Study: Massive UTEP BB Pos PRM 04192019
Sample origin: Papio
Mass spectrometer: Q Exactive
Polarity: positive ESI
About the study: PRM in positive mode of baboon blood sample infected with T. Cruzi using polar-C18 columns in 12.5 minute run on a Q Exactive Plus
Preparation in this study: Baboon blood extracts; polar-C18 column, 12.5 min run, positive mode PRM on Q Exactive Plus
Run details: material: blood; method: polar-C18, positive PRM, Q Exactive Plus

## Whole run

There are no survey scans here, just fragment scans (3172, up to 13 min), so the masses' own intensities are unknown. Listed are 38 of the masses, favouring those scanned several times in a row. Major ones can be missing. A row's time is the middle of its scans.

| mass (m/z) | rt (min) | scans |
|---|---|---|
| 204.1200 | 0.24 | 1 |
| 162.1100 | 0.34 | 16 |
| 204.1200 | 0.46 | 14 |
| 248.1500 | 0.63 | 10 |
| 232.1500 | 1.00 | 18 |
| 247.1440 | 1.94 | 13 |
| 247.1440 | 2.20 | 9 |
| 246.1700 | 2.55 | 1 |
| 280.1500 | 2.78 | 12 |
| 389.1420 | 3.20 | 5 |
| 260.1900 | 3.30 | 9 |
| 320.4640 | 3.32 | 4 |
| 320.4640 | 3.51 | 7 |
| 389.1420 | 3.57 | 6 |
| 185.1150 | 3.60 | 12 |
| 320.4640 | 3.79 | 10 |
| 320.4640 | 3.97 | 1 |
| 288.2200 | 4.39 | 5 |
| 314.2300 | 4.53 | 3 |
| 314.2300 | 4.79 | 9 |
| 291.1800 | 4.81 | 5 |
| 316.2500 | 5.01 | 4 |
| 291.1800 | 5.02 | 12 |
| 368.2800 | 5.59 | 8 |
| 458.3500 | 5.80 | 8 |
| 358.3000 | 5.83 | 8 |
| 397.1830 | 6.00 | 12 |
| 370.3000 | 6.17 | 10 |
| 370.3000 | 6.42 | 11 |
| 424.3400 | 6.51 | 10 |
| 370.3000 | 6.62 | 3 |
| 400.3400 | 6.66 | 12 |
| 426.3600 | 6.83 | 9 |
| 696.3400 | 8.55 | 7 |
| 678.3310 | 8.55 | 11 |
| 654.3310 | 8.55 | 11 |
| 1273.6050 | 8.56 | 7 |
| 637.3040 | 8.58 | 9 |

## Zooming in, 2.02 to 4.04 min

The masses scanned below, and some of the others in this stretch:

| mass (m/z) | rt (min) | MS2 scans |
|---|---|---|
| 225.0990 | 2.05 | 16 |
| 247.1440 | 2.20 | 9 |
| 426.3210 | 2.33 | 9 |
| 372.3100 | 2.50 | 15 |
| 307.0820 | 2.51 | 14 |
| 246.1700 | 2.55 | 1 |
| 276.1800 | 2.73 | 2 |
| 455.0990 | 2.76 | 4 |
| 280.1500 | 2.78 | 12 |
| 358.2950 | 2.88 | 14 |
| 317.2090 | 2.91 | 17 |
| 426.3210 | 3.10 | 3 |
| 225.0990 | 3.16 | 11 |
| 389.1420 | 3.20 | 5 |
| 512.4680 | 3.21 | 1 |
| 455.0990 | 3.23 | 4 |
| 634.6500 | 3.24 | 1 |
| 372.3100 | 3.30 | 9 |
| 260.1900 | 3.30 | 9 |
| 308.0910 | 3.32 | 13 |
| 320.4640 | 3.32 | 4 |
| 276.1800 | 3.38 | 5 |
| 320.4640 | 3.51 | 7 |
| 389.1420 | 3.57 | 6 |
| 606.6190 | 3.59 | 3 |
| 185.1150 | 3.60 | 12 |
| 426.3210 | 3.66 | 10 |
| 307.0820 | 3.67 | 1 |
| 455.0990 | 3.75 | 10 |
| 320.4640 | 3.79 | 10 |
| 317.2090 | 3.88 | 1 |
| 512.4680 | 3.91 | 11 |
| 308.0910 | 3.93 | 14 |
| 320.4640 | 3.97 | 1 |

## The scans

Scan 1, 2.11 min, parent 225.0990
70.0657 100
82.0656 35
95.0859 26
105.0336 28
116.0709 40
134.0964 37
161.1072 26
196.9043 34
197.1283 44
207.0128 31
Fragments with one fitting formula: 116.0709 C5H10NO2+, 95.0859 C7H11+, 82.0656 C5H8N+, 70.0657 C4H8N+. Possible markers: 70.0657 (proline immonium). No confident formula. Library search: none.

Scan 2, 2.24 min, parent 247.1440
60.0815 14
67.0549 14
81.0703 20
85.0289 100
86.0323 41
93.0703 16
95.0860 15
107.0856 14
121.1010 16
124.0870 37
Tentative composition C14H19N2O2+.

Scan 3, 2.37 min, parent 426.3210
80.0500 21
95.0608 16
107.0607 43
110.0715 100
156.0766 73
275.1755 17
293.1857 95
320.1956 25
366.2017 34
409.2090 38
Tentative composition C24H44NO5+.

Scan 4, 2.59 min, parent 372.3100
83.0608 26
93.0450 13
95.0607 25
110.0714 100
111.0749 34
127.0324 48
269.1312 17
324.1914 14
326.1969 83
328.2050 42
Composition C21H42NO4+; not identified further. A better scan would help confirm this.

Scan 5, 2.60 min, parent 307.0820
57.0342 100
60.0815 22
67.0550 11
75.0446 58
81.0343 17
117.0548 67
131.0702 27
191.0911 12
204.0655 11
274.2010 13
Tentative composition C16H11N4O3+. This spectrum alone may not be enough to confirm it.

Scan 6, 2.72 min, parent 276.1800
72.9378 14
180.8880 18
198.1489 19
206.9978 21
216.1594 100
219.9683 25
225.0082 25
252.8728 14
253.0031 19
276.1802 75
Losses from the precursor: C2H4O2 to 216.1594. Assigned ions: 216.1594 C11H22NO3+, 198.1489 C11H20NO2+. Likely formula C13H25NO5 ([M+H]+, ion C13H26NO5+).

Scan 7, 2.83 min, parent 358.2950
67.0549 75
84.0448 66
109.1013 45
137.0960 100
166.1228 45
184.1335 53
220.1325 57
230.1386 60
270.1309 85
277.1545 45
Tentative composition C20H40NO4+.

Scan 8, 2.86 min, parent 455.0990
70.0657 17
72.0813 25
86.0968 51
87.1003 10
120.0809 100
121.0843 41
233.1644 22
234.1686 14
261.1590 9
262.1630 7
Fragments with one fitting formula: 120.0809 C8H10N+, 86.0968 C5H12N+, 72.0813 C4H10N+, 70.0657 C4H8N+. Possible markers: 120.0809 (phenylalanine immonium), 70.0657 (proline immonium). No confident formula. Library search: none.

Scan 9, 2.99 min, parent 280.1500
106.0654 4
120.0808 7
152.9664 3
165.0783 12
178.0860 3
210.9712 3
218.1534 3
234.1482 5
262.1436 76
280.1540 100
Likely inorganic or metal-containing ion. A better scan would help confirm this.

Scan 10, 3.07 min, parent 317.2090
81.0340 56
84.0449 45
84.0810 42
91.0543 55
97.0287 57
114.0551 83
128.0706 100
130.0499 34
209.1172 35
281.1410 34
Tentative composition C15H29N2O5+.

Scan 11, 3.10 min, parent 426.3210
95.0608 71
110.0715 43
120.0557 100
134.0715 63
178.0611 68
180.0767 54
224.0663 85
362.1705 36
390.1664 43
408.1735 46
Fragments with one fitting formula: 95.0608 C5H7N2+. No confident formula. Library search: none.

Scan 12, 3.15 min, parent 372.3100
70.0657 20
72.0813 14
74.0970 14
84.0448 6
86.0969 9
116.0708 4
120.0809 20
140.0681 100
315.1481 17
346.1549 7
Tentative composition C21H42NO4+. A better scan would help confirm this. Much of the strong signal is not assigned to this ion.

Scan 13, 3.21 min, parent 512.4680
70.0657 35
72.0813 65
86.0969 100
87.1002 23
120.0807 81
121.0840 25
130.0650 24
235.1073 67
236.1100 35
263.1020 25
Fragments with one fitting formula: 86.0969 C5H12N+, 72.0813 C4H10N+, 70.0657 C4H8N+. Possible markers: 70.0657 (proline immonium). No confident formula. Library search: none.

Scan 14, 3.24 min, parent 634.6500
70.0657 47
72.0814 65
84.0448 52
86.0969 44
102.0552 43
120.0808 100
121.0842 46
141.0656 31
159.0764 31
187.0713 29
Fragments with one fitting formula: 120.0808 C8H10N+, 86.0969 C5H12N+, 84.0448 C4H6NO+, 72.0814 C4H10N+, 70.0657 C4H8N+. Possible markers: 120.0808 (phenylalanine immonium), 86.0969 (leucine or isoleucine immonium), 84.0448 (glutamate or glutamine fragment). Tentative formulas, best first: C42H84NO2+ 0.48. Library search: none.

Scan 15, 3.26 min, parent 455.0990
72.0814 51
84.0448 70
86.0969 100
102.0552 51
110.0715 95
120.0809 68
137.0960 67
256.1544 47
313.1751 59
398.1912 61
Fragments with one fitting formula: 120.0809 C8H10N+, 102.0552 C4H8NO2+, 86.0969 C5H12N+, 84.0448 C4H6NO+, 72.0814 C4H10N+. Possible markers: 120.0809 (phenylalanine immonium), 86.0969 (leucine or isoleucine immonium), 84.0448 (glutamate or glutamine fragment). No confident formula. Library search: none.

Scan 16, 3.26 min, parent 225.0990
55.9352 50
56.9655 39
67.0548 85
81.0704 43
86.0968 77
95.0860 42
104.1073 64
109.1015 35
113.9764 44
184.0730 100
Fragments with one fitting formula: 104.1073 C5H14NO+, 95.0860 C7H11+, 86.0968 C5H12N+, 81.0704 C6H9+, 67.0548 C5H7+. Possible markers: 104.1073 (choline). Tentative formulas, best first: C9H13N4O3+ 0.17. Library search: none.

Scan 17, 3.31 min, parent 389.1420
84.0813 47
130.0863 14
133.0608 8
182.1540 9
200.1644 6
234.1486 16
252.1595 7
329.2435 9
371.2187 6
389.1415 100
Fragments with one fitting formula: 84.0813 C5H10N+. Possible markers: 84.0813 (lysine or pipecolate immonium). No confident formula. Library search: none.

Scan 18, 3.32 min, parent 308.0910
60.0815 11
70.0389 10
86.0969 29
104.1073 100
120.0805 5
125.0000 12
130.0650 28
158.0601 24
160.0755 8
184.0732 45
Fragments with one fitting formula: 104.1073 C5H14NO+, 86.0969 C5H12N+, 70.0389 C2H4N3+, 60.0815 C3H10N+. Possible markers: 104.1073 (choline). Tentative formulas, best first: C13H15ClN5O2+ 0.32; C10H18N3O6S+ 0.10. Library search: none.

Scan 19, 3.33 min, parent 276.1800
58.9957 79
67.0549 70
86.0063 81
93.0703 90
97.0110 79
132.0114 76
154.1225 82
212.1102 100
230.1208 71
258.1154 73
Composition C13H26NO5+; not identified further. A better scan would help confirm this.

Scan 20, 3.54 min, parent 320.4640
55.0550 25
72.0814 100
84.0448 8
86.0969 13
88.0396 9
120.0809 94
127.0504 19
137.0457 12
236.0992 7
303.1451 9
Fragments with one fitting formula: 120.0809 C8H10N+, 88.0396 C3H6NO2+, 86.0969 C5H12N+, 72.0814 C4H10N+, 55.0550 C4H7+. Possible markers: 120.0809 (phenylalanine immonium). No confident formula. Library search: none.

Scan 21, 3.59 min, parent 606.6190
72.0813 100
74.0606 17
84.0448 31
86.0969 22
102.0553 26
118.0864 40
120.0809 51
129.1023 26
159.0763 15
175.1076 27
Fragments with one fitting formula: 120.0809 C8H10N+, 118.0864 C5H12NO2+, 102.0553 C4H8NO2+, 84.0448 C4H6NO+, 72.0813 C4H10N+. Possible markers: 120.0809 (phenylalanine immonium), 84.0448 (glutamate or glutamine fragment). Tentative formulas, best first: C40H80NO2+ 0.49. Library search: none.

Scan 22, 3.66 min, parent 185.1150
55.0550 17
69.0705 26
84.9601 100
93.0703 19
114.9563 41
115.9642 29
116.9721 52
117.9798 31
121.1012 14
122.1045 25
Likely inorganic or metal-containing ion. A better scan would help confirm this.

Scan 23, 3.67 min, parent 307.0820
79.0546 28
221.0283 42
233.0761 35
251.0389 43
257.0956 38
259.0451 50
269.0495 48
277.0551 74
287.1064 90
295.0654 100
Tentative composition C16H11N4O3+. This spectrum alone may not be enough to confirm it. Much of the strong signal is not assigned to this ion.

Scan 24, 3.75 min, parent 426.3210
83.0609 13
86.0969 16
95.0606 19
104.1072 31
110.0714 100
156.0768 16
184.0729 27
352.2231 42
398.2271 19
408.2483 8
Fragments with one fitting formula: 104.1072 C5H14NO+, 95.0606 C5H7N2+, 86.0969 C5H12N+, 83.0609 C4H7N2+. Possible markers: 104.1072 (choline). No confident formula. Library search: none.

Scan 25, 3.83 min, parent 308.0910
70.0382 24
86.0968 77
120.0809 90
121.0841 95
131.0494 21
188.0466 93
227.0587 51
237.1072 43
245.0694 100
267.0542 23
Fragments with one fitting formula: 120.0809 C8H10N+, 86.0968 C5H12N+. Possible markers: 120.0809 (phenylalanine immonium), 86.0968 (leucine or isoleucine immonium). Tentative formulas, best first: C10H18N3O6S+ 0.12. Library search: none.

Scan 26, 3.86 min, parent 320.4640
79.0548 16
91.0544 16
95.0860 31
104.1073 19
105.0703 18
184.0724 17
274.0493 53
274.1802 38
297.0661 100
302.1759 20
Fragments with one fitting formula: 105.0703 C8H9+, 104.1073 C5H14NO+, 95.0860 C7H11+, 91.0544 C7H7+, 79.0548 C6H7+. Possible markers: 104.1073 (choline), 91.0544 (benzyl or tropylium). No confident formula. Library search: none.

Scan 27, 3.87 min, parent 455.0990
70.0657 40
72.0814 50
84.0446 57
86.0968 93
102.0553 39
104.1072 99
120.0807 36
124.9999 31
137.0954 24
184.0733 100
Fragments with one fitting formula: 104.1072 C5H14NO+, 86.0968 C5H12N+, 84.0446 C4H6NO+, 72.0814 C4H10N+, 70.0657 C4H8N+. Possible markers: 104.1072 (choline), 84.0446 (glutamate or glutamine fragment), 70.0657 (proline immonium). No confident formula. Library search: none.

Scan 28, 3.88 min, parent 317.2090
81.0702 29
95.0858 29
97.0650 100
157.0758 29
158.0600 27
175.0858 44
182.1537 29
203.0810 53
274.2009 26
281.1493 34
Tentative composition C20H29O3+. This spectrum alone may not be enough to confirm it. Much of the strong signal is not assigned to this ion.

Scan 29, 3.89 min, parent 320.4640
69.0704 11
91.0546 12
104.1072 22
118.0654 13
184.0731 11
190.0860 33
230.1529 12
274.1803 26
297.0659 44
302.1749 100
Fragments with one fitting formula: 118.0654 C8H8N+, 104.1072 C5H14NO+, 91.0546 C7H7+, 69.0704 C5H9+. Possible markers: 104.1072 (choline). No confident formula. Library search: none.

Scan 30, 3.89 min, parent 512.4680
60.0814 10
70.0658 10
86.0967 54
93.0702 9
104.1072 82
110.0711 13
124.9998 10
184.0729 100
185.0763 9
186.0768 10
Fragments with one fitting formula: 104.1072 C5H14NO+, 93.0702 C7H9+, 86.0967 C5H12N+, 70.0658 C4H8N+, 60.0814 C3H10N+. Possible markers: 104.1072 (choline). No confident formula. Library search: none.

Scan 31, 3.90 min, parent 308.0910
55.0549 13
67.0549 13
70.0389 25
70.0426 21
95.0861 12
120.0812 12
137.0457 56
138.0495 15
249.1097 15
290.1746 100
Fragments with one fitting formula: 120.0812 C8H10N+, 95.0861 C7H11+, 70.0389 C2H4N3+, 67.0549 C5H7+, 55.0549 C4H7+. No confident formula. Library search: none.

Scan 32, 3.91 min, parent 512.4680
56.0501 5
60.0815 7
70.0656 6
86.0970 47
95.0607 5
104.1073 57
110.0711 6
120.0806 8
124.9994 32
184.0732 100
Fragments with one fitting formula: 104.1073 C5H14NO+, 86.0970 C5H12N+, 70.0656 C4H8N+, 60.0815 C3H10N+. Possible markers: 104.1073 (choline). No confident formula. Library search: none.

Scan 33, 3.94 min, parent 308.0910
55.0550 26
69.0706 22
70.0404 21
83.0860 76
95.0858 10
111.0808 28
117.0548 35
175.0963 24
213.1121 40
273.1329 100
Fragments with one fitting formula: 117.0548 C5H9O3+, 95.0858 C7H11+, 83.0860 C6H11+, 69.0706 C5H9+, 55.0550 C4H7+. No confident formula. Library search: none.

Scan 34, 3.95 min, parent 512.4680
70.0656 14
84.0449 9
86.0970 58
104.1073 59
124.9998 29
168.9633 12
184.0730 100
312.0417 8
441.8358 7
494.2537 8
Fragments with one fitting formula: 104.1073 C5H14NO+, 86.0970 C5H12N+, 84.0449 C4H6NO+, 70.0656 C4H8N+. Possible markers: 104.1073 (choline). No confident formula. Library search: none.

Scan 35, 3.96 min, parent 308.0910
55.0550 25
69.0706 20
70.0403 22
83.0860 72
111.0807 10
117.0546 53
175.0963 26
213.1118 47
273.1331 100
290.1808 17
Fragments with one fitting formula: 117.0546 C5H9O3+, 83.0860 C6H11+, 69.0706 C5H9+, 55.0550 C4H7+. No confident formula. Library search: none.

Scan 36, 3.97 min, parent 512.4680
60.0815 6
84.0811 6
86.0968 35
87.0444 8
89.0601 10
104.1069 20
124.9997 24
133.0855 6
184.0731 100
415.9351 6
Fragments with one fitting formula: 104.1069 C5H14NO+, 89.0601 C4H9O2+, 87.0444 C4H7O2+, 86.0968 C5H12N+, 60.0815 C3H10N+. Possible markers: 104.1069 (choline). No confident formula. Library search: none.

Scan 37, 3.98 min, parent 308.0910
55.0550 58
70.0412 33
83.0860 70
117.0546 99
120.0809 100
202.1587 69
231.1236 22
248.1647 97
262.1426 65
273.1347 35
Fragments with one fitting formula: 120.0809 C8H10N+, 117.0546 C5H9O3+, 83.0860 C6H11+, 55.0550 C4H7+. Possible markers: 120.0809 (phenylalanine immonium). No confident formula. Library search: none.

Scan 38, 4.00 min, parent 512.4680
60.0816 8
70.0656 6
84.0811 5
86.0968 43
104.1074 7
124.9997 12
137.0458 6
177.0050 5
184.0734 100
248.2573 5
Fragments with one fitting formula: 104.1074 C5H14NO+, 86.0968 C5H12N+, 70.0656 C4H8N+, 60.0816 C3H10N+. No confident formula. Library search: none.

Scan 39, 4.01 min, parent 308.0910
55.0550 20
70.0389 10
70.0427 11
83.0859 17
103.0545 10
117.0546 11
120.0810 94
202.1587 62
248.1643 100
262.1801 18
Fragments with one fitting formula: 120.0810 C8H10N+, 117.0546 C5H9O3+, 103.0545 C8H7+, 83.0859 C6H11+, 55.0550 C4H7+. Possible markers: 120.0810 (phenylalanine immonium). No confident formula. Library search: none.

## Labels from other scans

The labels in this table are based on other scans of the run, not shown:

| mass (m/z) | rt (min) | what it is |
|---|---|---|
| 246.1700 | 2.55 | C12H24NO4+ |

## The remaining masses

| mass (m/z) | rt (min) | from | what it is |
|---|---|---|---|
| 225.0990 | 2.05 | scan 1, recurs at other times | unknown (perhaps background, or a peak's tail) |
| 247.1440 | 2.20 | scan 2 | tentatively C14H19N2O2+ |
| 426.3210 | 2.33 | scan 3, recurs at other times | tentatively C24H44NO5+ (perhaps background, or a peak's tail) |
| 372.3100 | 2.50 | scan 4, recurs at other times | probably C21H42NO4+ (perhaps background, or a peak's tail) |
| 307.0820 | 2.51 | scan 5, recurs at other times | tentatively C16H11N4O3+ (perhaps background, or a peak's tail) |
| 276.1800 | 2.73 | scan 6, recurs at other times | probably C13H25NO5 [M+H]+ (perhaps background, or a peak's tail) |
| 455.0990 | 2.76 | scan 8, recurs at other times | unknown (perhaps background, or a peak's tail) |
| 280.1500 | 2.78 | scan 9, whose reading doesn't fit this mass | unknown |
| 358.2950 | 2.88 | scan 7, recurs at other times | tentatively C20H40NO4+ (perhaps background, or a peak's tail) |
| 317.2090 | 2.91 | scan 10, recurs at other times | tentatively C15H29N2O5+ (perhaps background, or a peak's tail) |
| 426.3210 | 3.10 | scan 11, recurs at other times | unknown (perhaps background, or a peak's tail) |
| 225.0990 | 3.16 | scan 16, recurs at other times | unknown (perhaps background, or a peak's tail) |
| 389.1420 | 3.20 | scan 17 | unknown |
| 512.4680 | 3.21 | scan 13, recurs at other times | unknown (perhaps background, or a peak's tail) |
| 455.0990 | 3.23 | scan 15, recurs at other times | unknown (perhaps background, or a peak's tail) |
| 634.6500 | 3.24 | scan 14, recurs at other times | unknown (perhaps background, or a peak's tail) |
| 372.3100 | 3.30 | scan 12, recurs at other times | tentatively C21H42NO4+ (the spectrum may be mixed) (perhaps background, or a peak's tail) |
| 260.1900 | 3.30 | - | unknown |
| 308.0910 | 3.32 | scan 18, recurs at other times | unknown (perhaps background, or a peak's tail) |
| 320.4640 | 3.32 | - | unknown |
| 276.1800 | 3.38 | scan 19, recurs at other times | probably C13H26NO5+ (perhaps background, or a peak's tail) |
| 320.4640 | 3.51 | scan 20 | unknown |
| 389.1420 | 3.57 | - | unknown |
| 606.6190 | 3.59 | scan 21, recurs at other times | unknown (perhaps background, or a peak's tail) |
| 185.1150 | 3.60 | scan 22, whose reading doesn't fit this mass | unknown |
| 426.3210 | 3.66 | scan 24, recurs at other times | unknown (perhaps background, or a peak's tail) |
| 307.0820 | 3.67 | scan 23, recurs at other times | tentatively C16H11N4O3+ (the spectrum may be mixed) (perhaps background, or a peak's tail) |
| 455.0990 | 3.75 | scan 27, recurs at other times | unknown (perhaps background, or a peak's tail) |
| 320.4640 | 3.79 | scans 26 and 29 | unknown |
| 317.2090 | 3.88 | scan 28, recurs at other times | tentatively C20H29O3+ (the spectrum may be mixed) (perhaps background, or a peak's tail) |
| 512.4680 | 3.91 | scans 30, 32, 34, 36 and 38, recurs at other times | unknown (perhaps background, or a peak's tail) |
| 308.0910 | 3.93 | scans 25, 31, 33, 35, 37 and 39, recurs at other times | unknown (perhaps background, or a peak's tail) |
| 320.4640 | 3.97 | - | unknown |